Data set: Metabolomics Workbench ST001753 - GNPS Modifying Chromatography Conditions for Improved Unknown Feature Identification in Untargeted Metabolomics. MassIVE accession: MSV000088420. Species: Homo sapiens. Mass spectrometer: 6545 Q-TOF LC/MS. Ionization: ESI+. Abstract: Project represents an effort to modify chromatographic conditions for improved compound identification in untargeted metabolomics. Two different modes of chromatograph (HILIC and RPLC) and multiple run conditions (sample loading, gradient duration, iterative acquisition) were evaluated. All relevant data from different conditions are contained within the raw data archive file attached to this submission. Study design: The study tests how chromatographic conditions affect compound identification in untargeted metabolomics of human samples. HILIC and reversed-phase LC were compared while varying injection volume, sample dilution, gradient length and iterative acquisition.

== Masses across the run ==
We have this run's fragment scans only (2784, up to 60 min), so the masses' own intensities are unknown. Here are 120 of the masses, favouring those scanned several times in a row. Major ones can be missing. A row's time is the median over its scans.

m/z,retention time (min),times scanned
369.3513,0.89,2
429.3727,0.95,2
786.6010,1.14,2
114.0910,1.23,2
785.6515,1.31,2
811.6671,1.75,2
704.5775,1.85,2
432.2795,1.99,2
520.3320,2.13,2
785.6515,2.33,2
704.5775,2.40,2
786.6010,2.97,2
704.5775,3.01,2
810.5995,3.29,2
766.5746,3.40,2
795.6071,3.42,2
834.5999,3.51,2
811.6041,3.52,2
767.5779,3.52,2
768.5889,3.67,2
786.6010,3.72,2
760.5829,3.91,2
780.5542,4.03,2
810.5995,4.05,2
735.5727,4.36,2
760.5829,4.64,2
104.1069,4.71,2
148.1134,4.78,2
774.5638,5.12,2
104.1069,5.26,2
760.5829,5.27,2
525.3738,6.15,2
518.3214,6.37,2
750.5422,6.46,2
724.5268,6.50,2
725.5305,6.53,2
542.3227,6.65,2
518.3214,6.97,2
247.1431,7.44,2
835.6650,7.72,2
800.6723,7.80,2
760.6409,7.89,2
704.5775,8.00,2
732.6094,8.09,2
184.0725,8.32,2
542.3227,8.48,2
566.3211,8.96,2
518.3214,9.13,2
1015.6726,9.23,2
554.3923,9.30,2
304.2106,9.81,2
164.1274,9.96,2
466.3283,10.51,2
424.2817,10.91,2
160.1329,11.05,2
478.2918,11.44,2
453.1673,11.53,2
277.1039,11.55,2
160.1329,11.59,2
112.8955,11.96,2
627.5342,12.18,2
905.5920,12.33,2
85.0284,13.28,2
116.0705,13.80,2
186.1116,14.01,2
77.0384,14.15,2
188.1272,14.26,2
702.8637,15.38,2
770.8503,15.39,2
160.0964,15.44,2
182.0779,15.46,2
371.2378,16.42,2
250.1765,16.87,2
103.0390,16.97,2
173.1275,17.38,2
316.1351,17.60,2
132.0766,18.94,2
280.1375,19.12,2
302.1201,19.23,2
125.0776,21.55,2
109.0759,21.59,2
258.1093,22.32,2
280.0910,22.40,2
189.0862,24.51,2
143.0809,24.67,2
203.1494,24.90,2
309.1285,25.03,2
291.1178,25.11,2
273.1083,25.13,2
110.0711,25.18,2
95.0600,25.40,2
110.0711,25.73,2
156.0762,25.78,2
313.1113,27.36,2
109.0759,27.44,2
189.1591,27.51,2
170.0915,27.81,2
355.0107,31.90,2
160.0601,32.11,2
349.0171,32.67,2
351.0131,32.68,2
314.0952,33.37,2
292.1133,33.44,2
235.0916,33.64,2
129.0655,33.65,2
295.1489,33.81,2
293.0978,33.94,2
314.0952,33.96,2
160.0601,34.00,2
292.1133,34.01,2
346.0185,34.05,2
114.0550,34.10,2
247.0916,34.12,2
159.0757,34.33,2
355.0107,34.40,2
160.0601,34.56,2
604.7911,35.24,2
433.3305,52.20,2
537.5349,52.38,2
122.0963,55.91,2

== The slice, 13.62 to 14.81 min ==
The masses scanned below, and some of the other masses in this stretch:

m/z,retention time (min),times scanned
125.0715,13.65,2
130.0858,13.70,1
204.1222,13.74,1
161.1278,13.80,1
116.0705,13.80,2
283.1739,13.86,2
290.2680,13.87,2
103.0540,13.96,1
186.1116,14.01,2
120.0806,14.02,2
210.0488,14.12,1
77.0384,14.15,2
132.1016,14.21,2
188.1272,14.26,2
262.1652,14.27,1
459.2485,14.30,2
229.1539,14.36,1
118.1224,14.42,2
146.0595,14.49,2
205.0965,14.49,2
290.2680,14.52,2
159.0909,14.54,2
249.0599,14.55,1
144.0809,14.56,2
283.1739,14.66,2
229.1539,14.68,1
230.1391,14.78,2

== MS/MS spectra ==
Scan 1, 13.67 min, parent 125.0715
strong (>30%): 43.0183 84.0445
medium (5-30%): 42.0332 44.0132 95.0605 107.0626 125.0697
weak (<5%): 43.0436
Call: Best ion formula, uncertain: C6H9N2O+. A better scan would help confirm this.
Assigned peaks: m/z 42.0332 C2H4N+; m/z 43.0183 C2H3O+; m/z 44.0132 CH2NO+; m/z 84.0445 C4H6NO+; m/z 95.0605 C5H7N2+; m/z 125.0697 precursor

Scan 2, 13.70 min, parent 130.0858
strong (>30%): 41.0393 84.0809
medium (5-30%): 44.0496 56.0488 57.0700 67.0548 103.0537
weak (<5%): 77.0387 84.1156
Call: Likely formula C6H11NO2 ([M+H]+, ion C6H12NO2+). Class: Carboxylic acids and derivatives.
Chance of each structure for C6H11NO2 [M+H]+: Pipecolic acid, O=C(O)C1CCCCN1, p=22%; 2-iminohexanoic acid, CCCCC(=N)C(=O)O, p=4%; 2-imino-3-methylpentanoic acid, CCC(C)C(=N)C(=O)O, p=4%; something else, p=70%
Assigned peaks: m/z 41.0393 C3H5+; m/z 44.0496 C2H6N+; m/z 56.0488 C3H6N+; m/z 57.0700 C4H9+; m/z 67.0548 C5H7+; m/z 84.0809 C5H10N+

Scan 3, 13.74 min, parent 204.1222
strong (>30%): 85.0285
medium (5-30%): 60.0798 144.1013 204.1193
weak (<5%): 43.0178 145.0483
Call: [M+H]+, C9H17NO4, C(C)(=O)OC(CC(=O)[O-])C[N+](C)(C)C, Acetylcarnitine [level 2].
Assigned peaks: m/z 43.0178 C2H3O+; m/z 60.0798 C3H10N+ protonated trimethylamine; m/z 85.0285 C4H5O2+ acylcarnitine marker; m/z 144.1013 C7H14NO2+; m/z 145.0483 C6H9O4+

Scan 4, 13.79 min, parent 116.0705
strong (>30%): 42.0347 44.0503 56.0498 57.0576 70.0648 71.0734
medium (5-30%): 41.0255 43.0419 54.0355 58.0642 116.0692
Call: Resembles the [M+H]+ spectrum of 1-(dimethylamino)cyclopropanecarboxylic acid (CN(C)C1(C(=O)O)CC1, m/z 130.0863); the precursor differs by -CH2. So [M+H]+ of C5H9NO2. Suggests one CH2 fewer (demethylated form or lower homolog). The formula is firmer than the structure.
Assigned peaks: m/z 42.0347 C2H4N+; m/z 44.0503 C2H6N+; m/z 56.0498 C3H6N+; m/z 58.0642 C3H8N+; m/z 70.0648 C4H8N+; m/z 116.0692 precursor

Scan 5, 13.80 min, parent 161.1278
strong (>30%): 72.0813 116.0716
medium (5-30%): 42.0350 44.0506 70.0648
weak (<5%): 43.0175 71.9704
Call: Composition C7H17N2O2+; not identified further.
Assigned peaks: m/z 70.0648 C4H8N+; m/z 72.0813 C4H10N+

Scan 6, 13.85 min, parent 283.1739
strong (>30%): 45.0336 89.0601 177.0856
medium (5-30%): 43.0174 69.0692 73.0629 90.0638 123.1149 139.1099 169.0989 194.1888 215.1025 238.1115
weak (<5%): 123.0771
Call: Best ion formula, uncertain: C12H27O7+. This spectrum alone may not be enough to confirm it.
Chance of each structure for C12H26O7 [M+H]+: Hexaethylene glycol, OCCOCCOCCOCCOCCOCCO, p=47%; something else, p=53%
Assigned peaks: m/z 43.0174 C2H3O+; m/z 45.0336 C2H5O+; m/z 69.0692 C5H9+; m/z 89.0601 C4H9O2+

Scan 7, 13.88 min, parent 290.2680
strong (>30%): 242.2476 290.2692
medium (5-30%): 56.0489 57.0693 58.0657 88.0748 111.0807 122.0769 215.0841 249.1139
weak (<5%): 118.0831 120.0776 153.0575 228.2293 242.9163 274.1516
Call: [M+H]+ of C16H35NO3; a weak lead is N,N-bis(2-hydroxyethyl)dodecan-1-amine oxide, CCCCCCCCCCCC[N+]([O-])(CCO)CCO or something close to it.
Chance of each structure for C16H35NO3 [M+H]+: N,N-bis(2-hydroxyethyl)dodecan-1-amine oxide, CCCCCCCCCCCC[N+]([O-])(CCO)CCO, p=38%; something else, p=62%
Assigned peaks: m/z 56.0489 C3H6N+; m/z 57.0693 C4H9+; m/z 58.0657 C3H8N+; m/z 88.0748 C4H10NO+; m/z 111.0807 C7H11O+; m/z 242.2476 C15H32NO+; m/z 290.2692 precursor

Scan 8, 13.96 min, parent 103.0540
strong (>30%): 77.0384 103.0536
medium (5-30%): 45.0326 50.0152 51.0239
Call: Composition C8H7+; not identified further.
Assigned peaks: m/z 77.0384 C6H5+; m/z 103.0536 precursor

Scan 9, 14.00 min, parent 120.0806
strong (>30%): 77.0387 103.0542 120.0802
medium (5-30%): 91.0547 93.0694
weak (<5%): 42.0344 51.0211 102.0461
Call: Composition C8H10N+; not identified further.
Assigned peaks: m/z 77.0387 C6H5+; m/z 91.0547 C7H7+; m/z 93.0694 C7H9+; m/z 103.0542 C8H7+; m/z 120.0802 precursor

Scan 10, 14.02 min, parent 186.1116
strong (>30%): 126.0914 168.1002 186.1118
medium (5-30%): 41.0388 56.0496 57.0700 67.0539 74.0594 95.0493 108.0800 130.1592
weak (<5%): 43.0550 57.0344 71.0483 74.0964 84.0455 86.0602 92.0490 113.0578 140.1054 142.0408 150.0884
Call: Likely formula C9H15NO3 ([M+H]+, ion C9H16NO3+).
Assigned peaks: m/z 41.0388 C3H5+; m/z 43.0550 C3H7+; m/z 56.0496 C3H6N+; m/z 57.0344 C3H5O+; m/z 57.0700 C4H9+; m/z 67.0539 C5H7+; m/z 71.0483 C4H7O+; m/z 74.0594 C3H8NO+; m/z 74.0964 C4H12N+; m/z 86.0602 C4H8NO+; m/z 92.0490 C6H6N+; m/z 95.0493 C6H7O+; m/z 108.0800 C7H10N+; m/z 126.0914 C7H12NO+; m/z 186.1118 precursor

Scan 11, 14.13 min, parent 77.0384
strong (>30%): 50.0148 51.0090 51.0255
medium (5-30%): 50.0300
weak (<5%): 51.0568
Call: Best ion formula, uncertain: C6H5+. This spectrum alone may not be enough to confirm it.

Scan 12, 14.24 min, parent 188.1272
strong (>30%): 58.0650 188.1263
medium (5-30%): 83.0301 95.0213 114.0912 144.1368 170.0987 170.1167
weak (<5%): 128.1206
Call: Composition C9H18NO3+; not identified further.
Assigned peaks: m/z 58.0650 C3H8N+; m/z 114.0912 C6H12NO+; m/z 170.1167 C9H16NO2+; m/z 188.1263 precursor

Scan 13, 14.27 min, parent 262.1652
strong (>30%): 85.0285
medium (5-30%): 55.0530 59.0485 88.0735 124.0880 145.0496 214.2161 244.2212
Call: Composition C12H24NO5+; not identified further.
Assigned peaks: m/z 55.0530 C4H7+; m/z 59.0485 C3H7O+; m/z 85.0285 C4H5O2+; m/z 145.0496 C6H9O4+

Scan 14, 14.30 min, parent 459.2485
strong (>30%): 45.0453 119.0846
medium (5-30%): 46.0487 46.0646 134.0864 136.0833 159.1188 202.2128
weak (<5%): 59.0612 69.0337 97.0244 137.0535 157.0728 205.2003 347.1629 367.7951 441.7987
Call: Fragments with one fitting formula: 119.0846 C9H11+, 46.0646 C2H8N+. No formula scored well. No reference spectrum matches.

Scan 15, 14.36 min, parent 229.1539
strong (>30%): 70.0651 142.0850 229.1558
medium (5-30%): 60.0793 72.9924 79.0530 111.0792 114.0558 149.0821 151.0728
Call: [M]+ of C11H21N2O3; a weak lead is Tmap, CC(C(=O)N1CCCC1C(=O)[O-])[N+](C)(C)C or something close to it.
Chance of each structure for C11H20N2O3 [M]+: Tmap, CC(C(=O)N1CCCC1C(=O)[O-])[N+](C)(C)C, p=39%; something else, p=61%
Assigned peaks: m/z 70.0651 C4H8N+; m/z 72.9924 C2HO3+; m/z 111.0792 C7H11O+; m/z 114.0558 C5H8NO2+; m/z 142.0850 C7H12NO2+; m/z 229.1558 precursor

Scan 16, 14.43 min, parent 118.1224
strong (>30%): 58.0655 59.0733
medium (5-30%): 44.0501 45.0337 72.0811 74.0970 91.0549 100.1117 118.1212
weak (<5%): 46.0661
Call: Likely N,N-Diethylethanolamine, CCN(CC)CCO (C6H15NO, [M+H]+).
Chance of each structure for C6H15NO [M+H]+: N,N-Diethylethanolamine, CCN(CC)CCO, p=80%; something else, p=20%
Assigned peaks: m/z 44.0501 C2H6N+; m/z 45.0337 C2H5O+; m/z 58.0655 C3H8N+; m/z 72.0811 C4H10N+; m/z 74.0970 C4H12N+; m/z 100.1117 C6H14N+; m/z 118.1212 precursor

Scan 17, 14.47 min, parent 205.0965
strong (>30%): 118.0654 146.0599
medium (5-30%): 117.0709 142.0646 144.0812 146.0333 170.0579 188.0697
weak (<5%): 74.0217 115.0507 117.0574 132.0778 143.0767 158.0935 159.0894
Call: Tryptophan, C11H12N2O2, [M+H]+, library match (level 2). SMILES NC(Cc1c[nH]c2ccccc12)C(=O)O.
Assigned peaks: m/z 115.0507 C4H7N2O2+; m/z 118.0654 C8H8N+ from *c1c[nH]c2ccccc12; m/z 142.0646 C10H8N+; m/z 144.0812 C10H10N+; m/z 146.0599 C9H8NO+; m/z 188.0697 C11H10NO2+

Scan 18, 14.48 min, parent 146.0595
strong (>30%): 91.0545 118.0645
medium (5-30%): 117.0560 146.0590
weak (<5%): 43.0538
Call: Composition C9H8NO+; not identified further. May be an in-source fragment.
Assigned peaks: m/z 91.0545 C7H7+; m/z 117.0560 C8H7N+•; m/z 118.0645 C8H8N+; m/z 146.0590 precursor

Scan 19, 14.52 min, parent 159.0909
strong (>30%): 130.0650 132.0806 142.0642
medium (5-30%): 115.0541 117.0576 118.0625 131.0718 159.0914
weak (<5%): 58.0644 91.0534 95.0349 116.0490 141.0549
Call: Composition C10H11N2+; not identified further.
Assigned peaks: m/z 115.0541 C9H7+; m/z 117.0576 C8H7N+•; m/z 130.0650 C9H8N+; m/z 132.0806 C9H10N+; m/z 142.0642 C10H8N+; m/z 159.0914 precursor

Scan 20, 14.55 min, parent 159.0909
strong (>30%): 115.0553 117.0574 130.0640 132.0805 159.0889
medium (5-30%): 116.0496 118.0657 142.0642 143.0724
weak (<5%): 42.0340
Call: Likely formula C10H10N2 ([M+H]+, ion C10H11N2+).
Assigned peaks: m/z 116.0496 C8H6N+; m/z 117.0574 C8H7N+•; m/z 118.0657 C8H8N+; m/z 130.0640 C9H8N+; m/z 132.0805 C9H10N+; m/z 142.0642 C10H8N+; m/z 143.0724 C10H9N+•

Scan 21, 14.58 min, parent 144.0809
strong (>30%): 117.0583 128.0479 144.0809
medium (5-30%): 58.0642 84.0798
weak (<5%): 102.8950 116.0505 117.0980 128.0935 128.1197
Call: No formula scored well. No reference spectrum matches.

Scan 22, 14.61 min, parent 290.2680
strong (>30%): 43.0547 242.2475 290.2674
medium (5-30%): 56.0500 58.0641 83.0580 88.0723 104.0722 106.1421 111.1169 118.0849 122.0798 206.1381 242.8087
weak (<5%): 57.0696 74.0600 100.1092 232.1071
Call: Best ion formula, uncertain: C16H36NO3+.
Chance of each structure: N,N-bis(2-hydroxyethyl)dodecan-1-amine oxide, CCCCCCCCCCCC[N+]([O-])(CCO)CCO as [M+H]+, p=7%; 16-hydroxypalmitic acid, O=C(O)CCCCCCCCCCCCCCCO as [M+NH4]+, p=5%; something else, p=88%
Assigned peaks: m/z 43.0547 C3H7+; m/z 56.0500 C3H6N+; m/z 57.0696 C4H9+; m/z 58.0641 C3H8N+; m/z 74.0600 C3H8NO+; m/z 111.1169 C8H15+; m/z 118.0849 C5H12NO2+; m/z 242.2475 C15H32NO+; m/z 290.2674 precursor

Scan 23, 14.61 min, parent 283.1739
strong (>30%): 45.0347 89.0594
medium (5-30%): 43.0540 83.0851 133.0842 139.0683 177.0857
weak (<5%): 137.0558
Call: Fragments with one fitting formula: 89.0594 C4H9O2+, 83.0851 C6H11+, 43.0540 C3H7+. No formula scored well. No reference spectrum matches.

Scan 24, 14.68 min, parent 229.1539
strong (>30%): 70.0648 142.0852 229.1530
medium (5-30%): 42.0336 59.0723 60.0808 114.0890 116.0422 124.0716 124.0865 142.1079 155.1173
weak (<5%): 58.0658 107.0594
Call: Composition C11H21N2O3+; not identified further. Class: Carboxylic acids and derivatives.
Assigned peaks: m/z 42.0336 C2H4N+; m/z 58.0658 C3H8N+; m/z 60.0808 C3H10N+; m/z 70.0648 C4H8N+; m/z 107.0594 C6H7N2+; m/z 142.0852 C7H12NO2+; m/z 155.1173 C8H15N2O+; m/z 229.1530 precursor

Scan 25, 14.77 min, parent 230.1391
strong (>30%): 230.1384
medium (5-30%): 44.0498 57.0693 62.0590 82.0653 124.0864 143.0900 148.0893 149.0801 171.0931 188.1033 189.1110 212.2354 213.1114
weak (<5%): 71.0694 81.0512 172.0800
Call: Best ion formula, uncertain: C12H16N5+. This spectrum alone may not be enough to confirm it.

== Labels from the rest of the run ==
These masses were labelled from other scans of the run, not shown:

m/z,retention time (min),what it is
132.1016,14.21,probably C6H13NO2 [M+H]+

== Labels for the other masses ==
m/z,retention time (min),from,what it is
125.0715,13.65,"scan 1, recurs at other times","tentatively C6H9N2O+ (perhaps background, or a peak's tail)"
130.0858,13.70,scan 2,probably C6H11NO2 [M+H]+
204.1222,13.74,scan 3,"putatively Acetylcarnitine, C9H17NO4 [M+H]+"
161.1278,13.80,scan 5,C7H17N2O2+
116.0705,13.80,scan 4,probably C5H9NO2 [M+H]+
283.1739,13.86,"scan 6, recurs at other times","tentatively C12H27O7+ (perhaps background, or a peak's tail)"
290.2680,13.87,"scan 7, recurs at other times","tentatively N,N-bis(2-hydroxyethyl)dodecan-1-amine oxide or an isomer, C16H35NO3 [M+H]+, usually a lab contaminant (perhaps background, or a peak's tail)"
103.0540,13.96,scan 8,C8H7+
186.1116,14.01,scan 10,probably C9H15NO3 [M+H]+
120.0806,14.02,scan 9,C8H10N+
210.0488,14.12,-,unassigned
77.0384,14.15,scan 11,tentatively C6H5+
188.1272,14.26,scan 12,C9H18NO3+
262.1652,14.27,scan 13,C12H24NO5+
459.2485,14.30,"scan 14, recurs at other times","unassigned (perhaps background, or a peak's tail)"
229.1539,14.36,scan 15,"tentatively Tmap or an isomer, C11H21N2O3 [M]+"
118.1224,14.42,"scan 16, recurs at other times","likely N,N-Diethylethanolamine, C6H15NO [M+H]+, usually a lab contaminant (perhaps background, or a peak's tail)"
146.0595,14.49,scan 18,C9H8NO+
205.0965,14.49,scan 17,"putatively Tryptophan, C11H12N2O2 [M+H]+"
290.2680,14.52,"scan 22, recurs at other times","tentatively C16H36NO3+ (perhaps background, or a peak's tail)"
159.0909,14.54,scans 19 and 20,probably C10H10N2 [M+H]+
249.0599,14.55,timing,probably [M+2Na-H]+ of the molecule that gives 205.0965 (putatively Tryptophan)
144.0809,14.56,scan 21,unassigned
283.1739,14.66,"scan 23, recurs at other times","unassigned (perhaps background, or a peak's tail)"
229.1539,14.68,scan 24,C11H21N2O3+
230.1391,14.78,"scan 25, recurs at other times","tentatively C12H16N5+ (perhaps background, or a peak's tail)"

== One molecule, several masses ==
- At 14.49 min, 2 masses probably come from one molecule, putatively Tryptophan (C11H12N2O2): 205.0965 [M+H]+ and 249.0599 [M+2Na-H]+.